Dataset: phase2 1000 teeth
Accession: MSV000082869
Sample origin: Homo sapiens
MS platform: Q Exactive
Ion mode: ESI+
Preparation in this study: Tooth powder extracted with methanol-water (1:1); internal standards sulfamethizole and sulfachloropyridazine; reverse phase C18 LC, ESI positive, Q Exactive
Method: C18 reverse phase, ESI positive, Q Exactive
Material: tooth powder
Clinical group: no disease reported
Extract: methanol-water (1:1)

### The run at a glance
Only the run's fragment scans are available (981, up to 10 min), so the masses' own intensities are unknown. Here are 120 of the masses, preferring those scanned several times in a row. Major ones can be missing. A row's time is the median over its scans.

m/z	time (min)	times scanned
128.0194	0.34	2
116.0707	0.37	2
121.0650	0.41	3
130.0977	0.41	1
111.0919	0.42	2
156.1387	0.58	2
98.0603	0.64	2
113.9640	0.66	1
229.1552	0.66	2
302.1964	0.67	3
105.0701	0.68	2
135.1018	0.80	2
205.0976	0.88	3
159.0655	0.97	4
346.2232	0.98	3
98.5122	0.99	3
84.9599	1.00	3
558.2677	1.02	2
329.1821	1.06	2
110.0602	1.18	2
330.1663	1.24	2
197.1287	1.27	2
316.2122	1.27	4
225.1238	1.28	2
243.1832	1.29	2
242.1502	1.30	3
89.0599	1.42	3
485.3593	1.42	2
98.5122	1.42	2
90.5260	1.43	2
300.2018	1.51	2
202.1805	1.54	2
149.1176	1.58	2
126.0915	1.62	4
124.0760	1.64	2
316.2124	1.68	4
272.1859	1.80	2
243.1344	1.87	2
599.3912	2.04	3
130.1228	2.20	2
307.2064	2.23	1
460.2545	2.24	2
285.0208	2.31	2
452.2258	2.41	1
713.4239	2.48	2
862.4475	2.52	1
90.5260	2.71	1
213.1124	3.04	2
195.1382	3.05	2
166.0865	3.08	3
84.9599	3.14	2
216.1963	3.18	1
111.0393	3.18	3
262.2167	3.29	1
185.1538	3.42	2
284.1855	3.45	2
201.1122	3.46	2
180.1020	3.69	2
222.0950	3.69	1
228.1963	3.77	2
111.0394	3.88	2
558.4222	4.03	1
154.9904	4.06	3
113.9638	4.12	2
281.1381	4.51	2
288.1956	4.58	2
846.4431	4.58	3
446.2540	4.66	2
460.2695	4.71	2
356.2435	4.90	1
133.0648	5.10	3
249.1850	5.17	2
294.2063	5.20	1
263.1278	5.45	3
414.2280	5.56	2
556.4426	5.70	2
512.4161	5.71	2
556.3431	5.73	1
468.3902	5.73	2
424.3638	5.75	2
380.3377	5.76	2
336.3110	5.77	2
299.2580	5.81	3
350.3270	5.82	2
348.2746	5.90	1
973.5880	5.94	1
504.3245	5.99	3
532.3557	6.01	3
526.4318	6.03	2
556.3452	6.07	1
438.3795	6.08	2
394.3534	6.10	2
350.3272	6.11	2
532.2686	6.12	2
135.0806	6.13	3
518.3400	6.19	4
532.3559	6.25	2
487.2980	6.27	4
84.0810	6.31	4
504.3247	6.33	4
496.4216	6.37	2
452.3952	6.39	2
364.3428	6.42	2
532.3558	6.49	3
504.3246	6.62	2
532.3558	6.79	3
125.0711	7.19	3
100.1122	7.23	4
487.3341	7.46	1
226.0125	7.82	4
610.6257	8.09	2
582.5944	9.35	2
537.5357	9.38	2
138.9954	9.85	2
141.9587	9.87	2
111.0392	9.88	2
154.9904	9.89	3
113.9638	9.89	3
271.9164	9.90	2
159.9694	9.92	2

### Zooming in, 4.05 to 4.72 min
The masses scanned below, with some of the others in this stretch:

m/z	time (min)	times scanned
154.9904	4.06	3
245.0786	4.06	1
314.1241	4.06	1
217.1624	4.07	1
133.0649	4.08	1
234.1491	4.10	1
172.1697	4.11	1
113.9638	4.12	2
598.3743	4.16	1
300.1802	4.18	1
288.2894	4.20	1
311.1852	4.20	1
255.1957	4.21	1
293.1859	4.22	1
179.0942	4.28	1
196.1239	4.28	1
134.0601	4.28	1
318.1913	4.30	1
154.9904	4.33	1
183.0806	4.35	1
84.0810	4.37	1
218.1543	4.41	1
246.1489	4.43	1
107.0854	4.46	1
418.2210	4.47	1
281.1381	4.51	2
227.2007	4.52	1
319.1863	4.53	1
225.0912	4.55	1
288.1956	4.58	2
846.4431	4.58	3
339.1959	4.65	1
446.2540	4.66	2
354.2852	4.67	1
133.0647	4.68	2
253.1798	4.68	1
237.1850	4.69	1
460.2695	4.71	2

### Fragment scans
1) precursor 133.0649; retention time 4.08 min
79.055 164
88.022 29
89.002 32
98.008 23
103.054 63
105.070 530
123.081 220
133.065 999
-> The ion is C9H9O+. Confidence 1.00. Class: Benzene and substituted derivatives.
Annotated peaks:
133.065 C9H9O+ (precursor)
105.070 C8H9+
103.054 C8H7+
79.055 C6H7+

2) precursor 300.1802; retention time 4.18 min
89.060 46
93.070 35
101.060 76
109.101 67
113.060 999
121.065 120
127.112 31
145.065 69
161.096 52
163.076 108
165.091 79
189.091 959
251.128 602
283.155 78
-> C15H26NO5+; most likely C15H22O5 as [M+NH4]+. No structure assigned. Confidence 0.86.
Annotated peaks:
283.155 C15H23O5+
251.128 C14H19O4+
189.091 C12H13O2+
165.091 C10H13O2+
163.076 C10H11O2+
161.096 C11H13O+
145.065 C10H9O+
121.065 C8H9O+
113.060 C6H9O2+
109.101 C8H13+
101.060 C5H9O2+
89.060 C4H9O2+

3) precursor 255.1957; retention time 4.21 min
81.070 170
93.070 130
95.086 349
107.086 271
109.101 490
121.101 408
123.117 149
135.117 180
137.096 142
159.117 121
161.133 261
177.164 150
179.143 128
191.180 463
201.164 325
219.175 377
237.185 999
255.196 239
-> The ion is C15H27O3+. Confidence 1.00.
Annotated peaks:
255.196 C15H27O3+ (precursor)
237.185 C15H25O2+
219.175 C15H23O+
201.164 C15H21+
191.180 C14H23+
179.143 C12H19O+
177.164 C13H21+
161.133 C12H17+
159.117 C12H15+
137.096 C9H13O+
135.117 C10H15+
123.117 C9H15+
121.101 C9H13+
109.101 C8H13+
107.086 C8H11+
95.086 C7H11+
93.070 C7H9+
81.070 C6H9+

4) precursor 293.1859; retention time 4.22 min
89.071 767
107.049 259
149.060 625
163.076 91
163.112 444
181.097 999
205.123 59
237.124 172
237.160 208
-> C16H25N2O3+; most likely C16H24N2O3 as [M+H]+. No structure assigned. Confidence 0.94. Class: Benzene and substituted derivatives.
Annotated peaks:
237.160 C13H21N2O2+
237.124 C12H17N2O3+
205.123 C13H17O2+
181.097 C9H13N2O2+
163.112 C11H15O+
163.076 C10H11O2+
149.060 C9H9O2+
107.049 C7H7O+
89.071 C3H9N2O+
Candidates for C16H24N2O3 [M+H]+, with the chance of each:
0.19 CCC(=O)NNC(=O)CCc1ccc(O)c(C(C)(C)C)c1 (in silico)
0.81 something else

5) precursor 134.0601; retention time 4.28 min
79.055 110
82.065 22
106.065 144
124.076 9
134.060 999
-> The ion is C8H8NO+. Confidence 0.99.
Annotated peaks:
134.060 C8H8NO+ (precursor)
106.065 C7H8N+
79.055 C6H7+

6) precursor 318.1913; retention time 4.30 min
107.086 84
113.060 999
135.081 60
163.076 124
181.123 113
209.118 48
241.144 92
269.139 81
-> C15H28NO6+; most likely C15H24O6 as [M+NH4]+. No structure assigned. Confidence 0.98.
Annotated peaks:
269.139 C14H21O5+
241.144 C13H21O4+
209.118 C12H17O3+
181.123 C11H17O2+
163.076 C10H11O2+
135.081 C9H11O+
113.060 C6H9O2+
107.086 C8H11+

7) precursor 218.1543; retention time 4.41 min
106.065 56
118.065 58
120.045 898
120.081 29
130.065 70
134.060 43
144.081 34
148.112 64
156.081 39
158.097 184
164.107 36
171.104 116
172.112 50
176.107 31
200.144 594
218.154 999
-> C14H20NO+; most likely C14H19NO as [M+H]+. No structure assigned. Confidence 0.75.
Annotated peaks:
218.154 C14H20NO+ (precursor)
200.144 C14H18N+
172.112 C12H14N+
171.104 C12H13N+•
164.107 C10H14NO+
158.097 C11H12N+
156.081 C11H10N+
148.112 C10H14N+
134.060 C8H8NO+
130.065 C9H8N+
120.045 C7H6NO+
118.065 C8H8N+
106.065 C7H8N+

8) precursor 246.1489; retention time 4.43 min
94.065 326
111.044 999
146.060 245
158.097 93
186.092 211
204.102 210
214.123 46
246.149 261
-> C15H20NO2+; most likely C15H19NO2 as [M+H]+. No structure assigned. Confidence 0.82.
Annotated peaks:
246.149 C15H20NO2+ (precursor)
214.123 C14H16NO+
204.102 C12H14NO2+
186.092 C12H12NO+
158.097 C11H12N+
146.060 C9H8NO+
111.044 C6H7O2+
94.065 C6H8N+

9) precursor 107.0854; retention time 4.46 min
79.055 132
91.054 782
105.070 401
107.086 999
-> The ion is C8H11+. Confidence 1.00.
Annotated peaks:
107.086 C8H11+ (precursor)
91.054 C7H7+
79.055 C6H7+
Candidates for C8H12O [M+H-H2O]+, with the chance of each:
0.07 2,5-dimethylcyclohexa-2,4-dien-1-ol, CC1=CC=C(C)C(O)C1
0.06 1,5-dimethylcyclohexa-2,4-dien-1-ol, CC1=CC=CC(C)(O)C1
0.05 1,4-dimethylcyclohexa-2,4-dien-1-ol, CC1=CCC(C)(O)C=C1
0.82 something else

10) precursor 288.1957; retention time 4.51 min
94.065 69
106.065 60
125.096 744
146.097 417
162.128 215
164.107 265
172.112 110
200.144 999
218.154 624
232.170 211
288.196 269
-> The ion is C18H26NO2+. Confidence 0.99.
Annotated peaks:
288.196 C18H26NO2+ (precursor)
232.170 C15H22NO+
218.154 C14H20NO+
200.144 C14H18N+
172.112 C12H14N+
164.107 C10H14NO+
162.128 C11H16N+
146.097 C10H12N+
125.096 C8H13O+
106.065 C7H8N+
94.065 C6H8N+

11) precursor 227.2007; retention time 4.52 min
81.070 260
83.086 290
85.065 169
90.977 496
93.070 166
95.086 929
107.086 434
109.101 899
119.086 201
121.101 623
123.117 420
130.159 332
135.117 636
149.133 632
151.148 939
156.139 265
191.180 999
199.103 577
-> C14H27O2+; most likely C14H26O2 as [M+H]+. No structure assigned. Confidence 0.95.
Annotated peaks:
191.180 C14H23+
151.148 C11H19+
149.133 C11H17+
123.117 C9H15+
121.101 C9H13+
119.086 C9H11+
109.101 C8H13+
107.086 C8H11+
95.086 C7H11+
93.070 C7H9+
85.065 C5H9O+
83.086 C6H11+
81.070 C6H9+

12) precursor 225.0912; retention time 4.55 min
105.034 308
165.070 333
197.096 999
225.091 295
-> The ion is C15H13O2+. Confidence 1.00.
Annotated peaks:
225.091 C15H13O2+ (precursor)
197.096 C14H13O+
165.070 C13H9+
105.034 C7H5O+

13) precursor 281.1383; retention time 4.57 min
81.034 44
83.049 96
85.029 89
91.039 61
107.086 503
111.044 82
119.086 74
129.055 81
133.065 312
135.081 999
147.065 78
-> The ion is C15H21O5+. Confidence 0.99.
Annotated peaks:
147.065 C6H11O4+
135.081 C9H11O+
133.065 C9H9O+
129.055 C6H9O3+
119.086 C9H11+
111.044 C6H7O2+
107.086 C8H11+
91.039 C3H7O3+
85.029 C4H5O2+
83.049 C5H7O+
81.034 C5H5O+

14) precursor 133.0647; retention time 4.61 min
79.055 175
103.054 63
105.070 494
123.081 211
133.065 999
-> The ion is C9H9O+. Confidence 1.00. Class: Benzene and substituted derivatives.
Annotated peaks:
133.065 C9H9O+ (precursor)
105.070 C8H9+
103.054 C8H7+
79.055 C6H7+

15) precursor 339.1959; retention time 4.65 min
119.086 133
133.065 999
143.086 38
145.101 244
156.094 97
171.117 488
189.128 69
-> The ion is C22H27O3+. Confidence 1.00. Class: Benzene and substituted derivatives.
Annotated peaks:
189.128 C13H17O+
171.117 C13H15+
145.101 C11H13+
133.065 C9H9O+
119.086 C9H11+

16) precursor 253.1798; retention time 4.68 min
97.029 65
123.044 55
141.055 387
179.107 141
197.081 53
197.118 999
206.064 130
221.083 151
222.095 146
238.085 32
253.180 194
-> C15H25O3+; most likely C15H24O3 as [M+H]+. No structure assigned. Confidence 0.92.
Annotated peaks:
253.180 C15H25O3+ (precursor)
197.118 C11H17O3+
179.107 C11H15O2+
141.055 C7H9O3+
123.044 C7H7O2+
97.029 C5H5O2+

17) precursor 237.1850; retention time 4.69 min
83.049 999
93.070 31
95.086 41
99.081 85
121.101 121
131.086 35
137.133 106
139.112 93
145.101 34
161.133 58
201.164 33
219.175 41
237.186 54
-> The ion is C15H25O2+. Confidence 1.00.
Annotated peaks:
237.186 C15H25O2+ (precursor)
219.175 C15H23O+
161.133 C12H17+
139.112 C9H15O+
137.133 C10H17+
121.101 C9H13+
99.081 C6H11O+
95.086 C7H11+
83.049 C5H7O+

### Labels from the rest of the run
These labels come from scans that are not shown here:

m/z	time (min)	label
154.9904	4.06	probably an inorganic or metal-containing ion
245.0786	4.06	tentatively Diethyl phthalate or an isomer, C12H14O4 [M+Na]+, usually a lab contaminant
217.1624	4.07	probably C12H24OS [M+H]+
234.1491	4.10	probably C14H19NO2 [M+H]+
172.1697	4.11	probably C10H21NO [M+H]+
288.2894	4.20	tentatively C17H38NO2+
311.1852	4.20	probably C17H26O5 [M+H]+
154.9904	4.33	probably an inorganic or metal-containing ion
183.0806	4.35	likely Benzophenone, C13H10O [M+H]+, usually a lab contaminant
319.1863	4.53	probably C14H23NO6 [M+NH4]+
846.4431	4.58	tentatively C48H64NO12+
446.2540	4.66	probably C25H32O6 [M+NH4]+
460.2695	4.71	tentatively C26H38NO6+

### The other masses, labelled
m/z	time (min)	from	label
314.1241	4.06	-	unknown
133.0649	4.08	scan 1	C9H9O+
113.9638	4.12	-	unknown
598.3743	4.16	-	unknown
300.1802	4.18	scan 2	probably C15H22O5 [M+NH4]+
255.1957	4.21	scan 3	C15H27O3+
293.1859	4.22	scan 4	probably C16H24N2O3 [M+H]+
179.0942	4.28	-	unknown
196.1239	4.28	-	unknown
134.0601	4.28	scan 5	C8H8NO+
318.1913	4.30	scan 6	probably C15H24O6 [M+NH4]+
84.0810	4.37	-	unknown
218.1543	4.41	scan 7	probably C14H19NO [M+H]+
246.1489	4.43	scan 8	probably C15H19NO2 [M+H]+
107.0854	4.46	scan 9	C8H11+
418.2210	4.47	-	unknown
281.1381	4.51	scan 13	C15H21O5+
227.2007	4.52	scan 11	probably C14H26O2 [M+H]+
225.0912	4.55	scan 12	C15H13O2+
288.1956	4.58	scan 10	C18H26NO2+
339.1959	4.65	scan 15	C22H27O3+
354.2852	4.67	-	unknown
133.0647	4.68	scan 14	C9H9O+
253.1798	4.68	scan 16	probably C15H24O3 [M+H]+
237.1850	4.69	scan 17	C15H25O2+